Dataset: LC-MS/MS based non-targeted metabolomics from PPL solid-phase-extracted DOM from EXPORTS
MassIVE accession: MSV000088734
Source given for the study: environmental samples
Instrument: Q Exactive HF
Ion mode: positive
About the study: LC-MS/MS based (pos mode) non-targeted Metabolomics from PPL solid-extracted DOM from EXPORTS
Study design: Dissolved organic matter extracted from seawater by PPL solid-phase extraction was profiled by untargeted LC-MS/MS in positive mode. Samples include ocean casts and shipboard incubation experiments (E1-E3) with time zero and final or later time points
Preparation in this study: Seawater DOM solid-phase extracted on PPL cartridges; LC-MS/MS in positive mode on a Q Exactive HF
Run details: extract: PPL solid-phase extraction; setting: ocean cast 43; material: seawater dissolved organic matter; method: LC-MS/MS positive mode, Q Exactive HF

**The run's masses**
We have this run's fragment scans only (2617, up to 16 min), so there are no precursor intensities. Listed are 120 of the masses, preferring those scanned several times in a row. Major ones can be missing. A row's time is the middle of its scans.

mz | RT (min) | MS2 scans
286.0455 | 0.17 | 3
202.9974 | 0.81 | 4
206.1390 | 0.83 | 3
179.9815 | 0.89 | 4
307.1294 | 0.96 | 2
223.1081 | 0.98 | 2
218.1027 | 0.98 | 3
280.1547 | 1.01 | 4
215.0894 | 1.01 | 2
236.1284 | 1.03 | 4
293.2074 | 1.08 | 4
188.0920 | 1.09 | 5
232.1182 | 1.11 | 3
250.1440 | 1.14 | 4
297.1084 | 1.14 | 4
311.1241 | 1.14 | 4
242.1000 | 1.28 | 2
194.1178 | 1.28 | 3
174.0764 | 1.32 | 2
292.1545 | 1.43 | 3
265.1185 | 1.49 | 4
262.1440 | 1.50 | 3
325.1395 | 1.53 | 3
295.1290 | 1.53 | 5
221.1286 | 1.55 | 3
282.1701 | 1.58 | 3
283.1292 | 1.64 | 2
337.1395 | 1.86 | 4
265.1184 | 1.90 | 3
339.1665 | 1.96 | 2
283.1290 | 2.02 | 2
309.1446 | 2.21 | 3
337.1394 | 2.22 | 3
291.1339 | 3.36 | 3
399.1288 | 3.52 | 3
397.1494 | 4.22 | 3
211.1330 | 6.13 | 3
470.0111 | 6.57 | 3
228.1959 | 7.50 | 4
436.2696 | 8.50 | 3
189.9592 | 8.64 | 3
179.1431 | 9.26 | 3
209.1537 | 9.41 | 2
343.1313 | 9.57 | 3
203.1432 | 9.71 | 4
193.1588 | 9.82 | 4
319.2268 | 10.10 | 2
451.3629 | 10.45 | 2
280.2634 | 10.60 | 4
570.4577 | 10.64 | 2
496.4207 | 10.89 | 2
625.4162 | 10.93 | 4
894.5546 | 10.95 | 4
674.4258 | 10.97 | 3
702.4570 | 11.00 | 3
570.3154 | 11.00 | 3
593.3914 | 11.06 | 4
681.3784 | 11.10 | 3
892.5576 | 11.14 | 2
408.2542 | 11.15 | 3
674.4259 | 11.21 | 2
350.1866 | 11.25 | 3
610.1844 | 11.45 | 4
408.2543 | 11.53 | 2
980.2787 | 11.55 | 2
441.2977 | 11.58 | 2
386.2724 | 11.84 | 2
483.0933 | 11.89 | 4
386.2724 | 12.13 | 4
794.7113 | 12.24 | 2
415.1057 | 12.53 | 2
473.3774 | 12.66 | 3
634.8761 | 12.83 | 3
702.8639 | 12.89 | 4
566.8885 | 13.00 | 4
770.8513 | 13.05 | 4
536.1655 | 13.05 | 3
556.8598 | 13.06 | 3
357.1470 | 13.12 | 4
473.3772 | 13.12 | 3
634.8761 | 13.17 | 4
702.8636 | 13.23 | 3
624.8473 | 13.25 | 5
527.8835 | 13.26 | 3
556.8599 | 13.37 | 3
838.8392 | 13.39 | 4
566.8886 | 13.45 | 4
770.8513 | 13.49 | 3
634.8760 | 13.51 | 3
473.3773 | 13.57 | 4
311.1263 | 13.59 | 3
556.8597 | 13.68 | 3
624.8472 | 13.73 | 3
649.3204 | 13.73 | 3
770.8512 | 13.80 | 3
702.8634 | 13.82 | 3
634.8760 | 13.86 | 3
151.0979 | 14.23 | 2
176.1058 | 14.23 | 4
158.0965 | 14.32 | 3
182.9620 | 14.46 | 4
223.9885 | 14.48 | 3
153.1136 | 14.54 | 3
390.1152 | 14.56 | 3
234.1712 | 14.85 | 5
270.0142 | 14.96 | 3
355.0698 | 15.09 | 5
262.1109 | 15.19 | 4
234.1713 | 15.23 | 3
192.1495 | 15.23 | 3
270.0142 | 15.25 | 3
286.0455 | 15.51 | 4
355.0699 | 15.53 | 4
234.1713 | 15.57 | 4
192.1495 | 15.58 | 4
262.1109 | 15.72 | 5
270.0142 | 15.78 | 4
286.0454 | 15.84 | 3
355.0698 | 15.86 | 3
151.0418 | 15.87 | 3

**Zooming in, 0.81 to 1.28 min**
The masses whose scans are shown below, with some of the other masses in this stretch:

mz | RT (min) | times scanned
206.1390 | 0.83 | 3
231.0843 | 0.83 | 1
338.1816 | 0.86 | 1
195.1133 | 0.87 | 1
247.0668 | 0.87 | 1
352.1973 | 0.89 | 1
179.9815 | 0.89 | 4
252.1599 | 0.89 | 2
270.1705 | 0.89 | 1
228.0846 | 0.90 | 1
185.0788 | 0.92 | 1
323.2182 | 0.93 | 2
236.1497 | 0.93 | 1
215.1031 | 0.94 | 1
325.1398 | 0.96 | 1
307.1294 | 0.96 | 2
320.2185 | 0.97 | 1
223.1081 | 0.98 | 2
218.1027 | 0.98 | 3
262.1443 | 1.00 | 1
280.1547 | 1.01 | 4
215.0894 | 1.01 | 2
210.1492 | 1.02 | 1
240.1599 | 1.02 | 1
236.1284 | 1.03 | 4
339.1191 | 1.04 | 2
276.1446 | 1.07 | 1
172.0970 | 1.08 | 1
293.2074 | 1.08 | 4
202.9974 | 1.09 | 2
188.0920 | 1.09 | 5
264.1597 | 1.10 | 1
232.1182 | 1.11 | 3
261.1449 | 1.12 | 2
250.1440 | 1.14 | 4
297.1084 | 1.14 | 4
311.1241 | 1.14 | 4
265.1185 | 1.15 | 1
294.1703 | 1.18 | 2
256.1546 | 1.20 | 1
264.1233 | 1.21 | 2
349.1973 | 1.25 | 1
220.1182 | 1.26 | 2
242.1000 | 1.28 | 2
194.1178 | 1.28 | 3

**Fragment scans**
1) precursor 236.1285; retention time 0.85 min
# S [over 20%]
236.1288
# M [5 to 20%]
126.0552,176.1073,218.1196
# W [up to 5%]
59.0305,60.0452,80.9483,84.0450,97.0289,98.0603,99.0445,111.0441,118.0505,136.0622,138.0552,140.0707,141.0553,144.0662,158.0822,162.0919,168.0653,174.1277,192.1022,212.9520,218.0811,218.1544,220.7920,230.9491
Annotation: Composition C13H18NO3+; not identified further. Confidence 0.99.
Peak assignments: 60.0452 = C2H6NO+; 84.0450 = C4H6NO+; 97.0289 = C5H5O2+; 98.0603 = C5H8NO+; 99.0445 = C5H7O2+; 111.0441 = C6H7O2+; 118.0505 = C4H8NO3+; 126.0552 = C6H8NO2+; 138.0552 = C7H8NO2+; 140.0707 = C7H10NO2+; 141.0553 = C7H9O3+; 144.0662 = C6H10NO3+; 158.0822 = C7H12NO3+; 162.0919 = C10H12NO+; 168.0653 = C8H10NO3+; 174.1277 = C12H16N+; 176.1073 = C11H14NO+; 192.1022 = C11H14NO2+; 236.1288 = precursor

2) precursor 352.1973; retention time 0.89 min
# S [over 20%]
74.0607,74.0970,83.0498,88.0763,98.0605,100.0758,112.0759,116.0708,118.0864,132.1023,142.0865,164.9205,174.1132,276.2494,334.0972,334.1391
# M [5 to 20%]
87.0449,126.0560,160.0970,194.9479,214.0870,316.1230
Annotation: C15H30NO8+; most likely C15H29NO8 as [M+H]+. No structure assigned. A better scan would help confirm this. Confidence 0.85.
Peak assignments: 74.0607 = C3H8NO+; 74.0970 = C4H12N+; 83.0498 = C5H7O+; 87.0449 = C4H7O2+; 88.0763 = C4H10NO+; 98.0605 = C5H8NO+; 100.0758 = C5H10NO+; 112.0759 = C6H10NO+; 116.0708 = C5H10NO2+; 118.0864 = C5H12NO2+; 126.0560 = C6H8NO2+; 132.1023 = C6H14NO2+; 142.0865 = C7H12NO2+; 160.0970 = C7H14NO3+; 174.1132 = C8H16NO3+

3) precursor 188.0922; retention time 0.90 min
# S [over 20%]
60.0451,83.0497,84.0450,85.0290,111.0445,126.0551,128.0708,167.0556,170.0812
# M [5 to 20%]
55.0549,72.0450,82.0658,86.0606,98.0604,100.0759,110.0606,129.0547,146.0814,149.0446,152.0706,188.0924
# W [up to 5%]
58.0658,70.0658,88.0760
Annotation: Composition C8H14NO4+; not identified further. Confidence 1.00. Class: Organooxygen compounds. May be an in-source fragment.
Peak assignments: 55.0549 = C4H7+; 58.0658 = C3H8N+; 60.0451 = C2H6NO+; 70.0658 = C4H8N+; 72.0450 = C3H6NO+; 82.0658 = C5H8N+; 83.0497 = C5H7O+; 84.0450 = C4H6NO+; 85.0290 = C4H5O2+; 86.0606 = C4H8NO+; 88.0760 = C4H10NO+; 98.0604 = C5H8NO+; 100.0759 = C5H10NO+; 110.0606 = C6H8NO+; 111.0445 = C6H7O2+; 126.0551 = C6H8NO2+; 128.0708 = C6H10NO2+; 129.0547 = C6H9O3+; 146.0814 = C6H12NO3+; 152.0706 = C8H10NO2+; 170.0812 = C8H12NO3+; 188.0924 = precursor

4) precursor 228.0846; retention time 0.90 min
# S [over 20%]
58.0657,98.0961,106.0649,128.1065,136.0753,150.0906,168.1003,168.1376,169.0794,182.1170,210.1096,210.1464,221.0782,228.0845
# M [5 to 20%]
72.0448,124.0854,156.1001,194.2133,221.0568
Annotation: Low-mass fragments fit 72.0448 C3H6NO+, 58.0657 C3H8N+.

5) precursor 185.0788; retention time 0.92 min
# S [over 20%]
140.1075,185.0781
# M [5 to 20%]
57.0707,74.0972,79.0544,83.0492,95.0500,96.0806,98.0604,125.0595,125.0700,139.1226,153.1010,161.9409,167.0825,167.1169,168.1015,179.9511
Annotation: Unknown.

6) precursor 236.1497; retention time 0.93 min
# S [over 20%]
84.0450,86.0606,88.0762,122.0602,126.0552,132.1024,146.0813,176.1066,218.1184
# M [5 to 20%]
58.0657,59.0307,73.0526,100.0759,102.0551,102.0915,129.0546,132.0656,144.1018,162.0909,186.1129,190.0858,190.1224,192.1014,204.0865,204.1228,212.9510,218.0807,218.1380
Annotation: Ion formula probably C10H22NO5+. Confidence 0.56.
Peak assignments: 58.0657 = C3H8N+; 84.0450 = C4H6NO+; 86.0606 = C4H8NO+; 88.0762 = C4H10NO+; 100.0759 = C5H10NO+; 102.0551 = C4H8NO2+; 102.0915 = C5H12NO+; 122.0602 = C7H8NO+; 126.0552 = C6H8NO2+; 129.0546 = C6H9O3+; 132.0656 = C5H10NO3+; 132.1024 = C6H14NO2+; 144.1018 = C7H14NO2+; 146.0813 = C6H12NO3+; 186.1129 = C9H16NO3+; 204.1228 = C9H18NO4+

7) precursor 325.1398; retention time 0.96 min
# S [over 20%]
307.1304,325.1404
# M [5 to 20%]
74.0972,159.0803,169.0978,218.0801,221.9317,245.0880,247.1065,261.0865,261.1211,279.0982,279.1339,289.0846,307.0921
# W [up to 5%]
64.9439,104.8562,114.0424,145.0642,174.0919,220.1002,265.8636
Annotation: C15H21N2O6+; most likely C15H20N2O6 as [M+H]+. No structure assigned. A better scan would help confirm this. Confidence 0.76.
Peak assignments: 74.0972 = C4H12N+; 159.0803 = C11H11O+; 169.0978 = C8H13N2O2+; 174.0919 = C11H12NO+; 279.0982 = C13H15N2O5+; 279.1339 = C14H19N2O4+; 307.1304 = C15H19N2O5+; 325.1404 = precursor

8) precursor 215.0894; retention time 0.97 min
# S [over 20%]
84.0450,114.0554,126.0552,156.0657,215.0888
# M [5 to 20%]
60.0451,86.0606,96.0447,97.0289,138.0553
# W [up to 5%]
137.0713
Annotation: Low-mass fragments fit 156.0657 C7H10NO3+, 138.0553 C7H8NO2+, 96.0447 C5H6NO+, 86.0606 C4H8NO+, 84.0450 C4H6NO+. Commonly read as 84.0450 (glutamate or glutamine fragment), though other structures fit.

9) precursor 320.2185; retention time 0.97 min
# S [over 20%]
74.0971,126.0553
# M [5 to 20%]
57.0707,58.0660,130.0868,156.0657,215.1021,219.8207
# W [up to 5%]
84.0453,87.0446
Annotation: Ion formula probably C14H30N3O5+. This ion alone may not settle the call. Confidence 0.62.
Peak assignments: 57.0707 = C4H9+; 58.0660 = C3H8N+; 74.0971 = C4H12N+; 84.0453 = C4H6NO+; 87.0446 = C4H7O2+; 126.0553 = C6H8NO2+; 130.0868 = C6H12NO2+; 156.0657 = C7H10NO3+

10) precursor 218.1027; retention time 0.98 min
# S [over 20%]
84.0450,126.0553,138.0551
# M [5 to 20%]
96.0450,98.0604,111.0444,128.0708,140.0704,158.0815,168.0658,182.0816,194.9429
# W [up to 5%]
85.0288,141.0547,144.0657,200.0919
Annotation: Composition C9H16NO5+; not identified further. Confidence 1.00.
Peak assignments: 84.0450 = C4H6NO+; 85.0288 = C4H5O2+; 96.0450 = C5H6NO+; 98.0604 = C5H8NO+; 111.0444 = C6H7O2+; 126.0553 = C6H8NO2+; 128.0708 = C6H10NO2+; 138.0551 = C7H8NO2+; 140.0704 = C7H10NO2+; 141.0547 = C7H9O3+; 144.0657 = C6H10NO3+; 158.0815 = C7H12NO3+; 168.0658 = C8H10NO3+; 182.0816 = C9H12NO3+; 200.0919 = C9H14NO4+

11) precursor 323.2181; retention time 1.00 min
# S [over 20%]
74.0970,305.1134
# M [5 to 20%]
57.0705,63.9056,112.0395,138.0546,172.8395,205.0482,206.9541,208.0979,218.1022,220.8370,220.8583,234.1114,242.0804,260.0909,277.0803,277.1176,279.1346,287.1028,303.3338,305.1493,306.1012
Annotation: Low-mass fragments fit 112.0395 C5H6NO2+, 74.0970 C4H12N+, 57.0705 C4H9+.

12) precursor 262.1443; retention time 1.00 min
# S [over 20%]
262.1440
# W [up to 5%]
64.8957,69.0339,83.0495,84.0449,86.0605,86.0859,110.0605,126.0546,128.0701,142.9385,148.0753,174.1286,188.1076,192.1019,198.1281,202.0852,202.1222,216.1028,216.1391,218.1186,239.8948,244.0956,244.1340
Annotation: Ion formula probably C15H20NO3+. Confidence 0.79.
Candidates for C15H19NO3 [M+H]+, with the chance of each: CC1=C2CC34OC3(C)CC3NC34C(C)CC2OC1=O 0.20; none of these 0.80
Peak assignments: 69.0339 = C4H5O+; 83.0495 = C5H7O+; 84.0449 = C4H6NO+; 86.0605 = C4H8NO+; 110.0605 = C6H8NO+; 126.0546 = C6H8NO2+; 128.0701 = C6H10NO2+; 148.0753 = C9H10NO+; 174.1286 = C12H16N+; 188.1076 = C12H14NO+; 192.1019 = C11H14NO2+; 198.1281 = C14H16N+; 216.1028 = C13H14NO2+; 216.1391 = C14H18NO+; 218.1186 = C13H16NO2+; 244.1340 = C15H18NO2+; 262.1440 = precursor

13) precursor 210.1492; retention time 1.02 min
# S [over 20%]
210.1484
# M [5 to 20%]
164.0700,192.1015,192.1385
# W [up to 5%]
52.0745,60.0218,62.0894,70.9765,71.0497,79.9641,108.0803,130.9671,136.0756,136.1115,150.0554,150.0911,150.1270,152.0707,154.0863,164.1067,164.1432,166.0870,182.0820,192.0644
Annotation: C12H20NO2+; most likely C12H19NO2 as [M+H]+. No structure assigned.

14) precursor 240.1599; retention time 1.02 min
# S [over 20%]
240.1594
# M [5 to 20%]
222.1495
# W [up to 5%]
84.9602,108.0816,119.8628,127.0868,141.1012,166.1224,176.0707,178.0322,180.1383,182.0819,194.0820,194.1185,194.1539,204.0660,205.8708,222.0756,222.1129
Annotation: Composition C13H22NO3+; not identified further. A better scan would help confirm this.

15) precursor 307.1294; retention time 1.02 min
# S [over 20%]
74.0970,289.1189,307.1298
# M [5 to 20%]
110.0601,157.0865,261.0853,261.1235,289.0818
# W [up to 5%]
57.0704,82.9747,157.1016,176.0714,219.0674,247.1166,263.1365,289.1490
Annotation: Comes out with scan 7, and the two masses fit one molecule, C15H20N2O6, as [M+H]+ there and [M+H-H2O]+ here. That would make the ion C15H19N2O5+.
Candidates for C15H18N2O5 [M+H]+, with the chance of each: COc1ccc(CCN2C(=O)NC(CCC(=O)O)C2=O)cc1 0.11; none of these 0.89
Peak assignments: 57.0704 = C4H9+; 74.0970 = C4H12N+; 110.0601 = C6H8NO+; 157.0865 = C8H13O3+; 157.1016 = C12H13+; 176.0714 = C10H10NO2+; 261.1235 = C14H17N2O3+; 289.1189 = C15H17N2O4+; 307.1298 = precursor

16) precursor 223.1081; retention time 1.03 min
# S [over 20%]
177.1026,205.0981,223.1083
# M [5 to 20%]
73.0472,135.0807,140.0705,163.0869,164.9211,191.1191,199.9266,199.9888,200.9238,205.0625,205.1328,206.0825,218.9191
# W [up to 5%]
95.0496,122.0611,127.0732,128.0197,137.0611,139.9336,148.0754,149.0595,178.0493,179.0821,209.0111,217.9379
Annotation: Ion formula probably C11H15N2O3+. Confidence 0.60.
Peak assignments: 95.0496 = C6H7O+; 122.0611 = C7H8NO+; 135.0807 = C9H11O+; 137.0611 = C8H9O2+; 140.0705 = C7H10NO2+; 148.0754 = C9H10NO+; 149.0595 = C9H9O2+; 163.0869 = C9H11N2O+; 177.1026 = C10H13N2O+; 179.0821 = C9H11N2O2+; 205.0981 = C11H13N2O2+; 206.0825 = C11H12NO3+; 223.1083 = precursor

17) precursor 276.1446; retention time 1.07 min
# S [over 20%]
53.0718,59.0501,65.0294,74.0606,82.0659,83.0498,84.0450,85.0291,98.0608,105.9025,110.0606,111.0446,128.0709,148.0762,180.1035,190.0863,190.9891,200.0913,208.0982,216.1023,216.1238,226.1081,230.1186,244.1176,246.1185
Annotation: Ion formula probably C12H22NO6+. A better scan would help confirm this. Confidence 0.80.
Peak assignments: 59.0501 = C3H7O+; 74.0606 = C3H8NO+; 82.0659 = C5H8N+; 83.0498 = C5H7O+; 84.0450 = C4H6NO+; 85.0291 = C4H5O2+; 98.0608 = C5H8NO+; 110.0606 = C6H8NO+; 111.0446 = C6H7O2+; 128.0709 = C6H10NO2+; 148.0762 = C9H10NO+; 190.0863 = C11H12NO2+; 208.0982 = C11H14NO3+; 216.1238 = C10H18NO4+; 226.1081 = C11H16NO4+

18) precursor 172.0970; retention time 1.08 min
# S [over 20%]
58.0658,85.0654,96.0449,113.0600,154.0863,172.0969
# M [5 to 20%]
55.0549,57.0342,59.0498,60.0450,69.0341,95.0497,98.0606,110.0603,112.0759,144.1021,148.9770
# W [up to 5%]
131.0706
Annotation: Composition C8H14NO3+; not identified further. Confidence 0.99.
Peak assignments: 55.0549 = C4H7+; 57.0342 = C3H5O+; 58.0658 = C3H8N+; 59.0498 = C3H7O+; 60.0450 = C2H6NO+; 69.0341 = C4H5O+; 85.0654 = C5H9O+; 95.0497 = C6H7O+; 96.0449 = C5H6NO+; 98.0606 = C5H8NO+; 110.0603 = C6H8NO+; 112.0759 = C6H10NO+; 113.0600 = C6H9O2+; 131.0706 = C6H11O3+; 144.1021 = C7H14NO2+; 154.0863 = C8H12NO2+; 172.0969 = precursor

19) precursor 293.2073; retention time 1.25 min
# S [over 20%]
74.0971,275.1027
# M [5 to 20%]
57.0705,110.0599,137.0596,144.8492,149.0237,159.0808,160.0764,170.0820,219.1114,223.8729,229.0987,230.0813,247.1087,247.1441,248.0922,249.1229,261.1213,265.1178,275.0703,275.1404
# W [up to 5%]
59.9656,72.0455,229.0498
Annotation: Ion formula probably C13H29N2O5+. This ion alone may not settle the call.

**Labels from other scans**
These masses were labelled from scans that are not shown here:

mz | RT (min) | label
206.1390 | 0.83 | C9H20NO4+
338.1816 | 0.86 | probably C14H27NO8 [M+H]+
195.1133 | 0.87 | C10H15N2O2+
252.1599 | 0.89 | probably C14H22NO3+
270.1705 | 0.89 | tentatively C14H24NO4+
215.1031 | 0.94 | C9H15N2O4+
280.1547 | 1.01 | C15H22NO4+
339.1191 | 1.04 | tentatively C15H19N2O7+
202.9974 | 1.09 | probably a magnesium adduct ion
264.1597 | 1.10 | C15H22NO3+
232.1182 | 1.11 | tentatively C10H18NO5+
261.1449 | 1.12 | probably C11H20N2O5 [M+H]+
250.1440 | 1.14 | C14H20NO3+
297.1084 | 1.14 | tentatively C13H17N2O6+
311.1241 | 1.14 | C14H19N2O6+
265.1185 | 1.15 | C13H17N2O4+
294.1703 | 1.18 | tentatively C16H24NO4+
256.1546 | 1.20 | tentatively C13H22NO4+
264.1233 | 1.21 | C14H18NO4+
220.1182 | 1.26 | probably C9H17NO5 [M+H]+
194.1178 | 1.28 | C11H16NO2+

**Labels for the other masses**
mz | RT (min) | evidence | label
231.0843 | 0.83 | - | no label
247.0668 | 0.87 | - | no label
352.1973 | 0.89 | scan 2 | probably C15H29NO8 [M+H]+
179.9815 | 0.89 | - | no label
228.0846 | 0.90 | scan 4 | no label
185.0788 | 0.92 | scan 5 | no label
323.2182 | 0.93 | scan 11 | no label
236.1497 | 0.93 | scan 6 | tentatively C10H22NO5+
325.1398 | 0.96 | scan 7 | probably C15H20N2O6 [M+H]+
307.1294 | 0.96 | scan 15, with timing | probably [M+H-H2O]+ of the molecule that gives 325.1398 (C15H20N2O6)
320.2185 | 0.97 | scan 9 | tentatively C14H30N3O5+
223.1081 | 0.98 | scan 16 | tentatively C11H15N2O3+
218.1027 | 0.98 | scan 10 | C9H16NO5+
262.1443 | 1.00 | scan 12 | tentatively C15H20NO3+
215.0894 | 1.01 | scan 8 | no label
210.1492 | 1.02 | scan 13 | probably C12H19NO2 [M+H]+
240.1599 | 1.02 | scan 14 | probably C13H22NO3+
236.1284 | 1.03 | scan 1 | C13H18NO3+
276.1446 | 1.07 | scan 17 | tentatively C12H22NO6+
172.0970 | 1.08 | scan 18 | C8H14NO3+
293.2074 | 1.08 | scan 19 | tentatively C13H29N2O5+
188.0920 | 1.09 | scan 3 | C8H14NO4+
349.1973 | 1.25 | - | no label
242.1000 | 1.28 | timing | probably [M+Na]+ of the molecule that gives 220.1182 (C9H17NO5)

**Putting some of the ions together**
- At 0.96 min, 2 masses probably come from one molecule, C15H20N2O6: 325.1398 [M+H]+ and 307.1294 [M+H-H2O]+.
- At 1.26 min, 2 masses probably come from one molecule, C9H17NO5: 220.1182 [M+H]+ and 242.1000 [M+Na]+.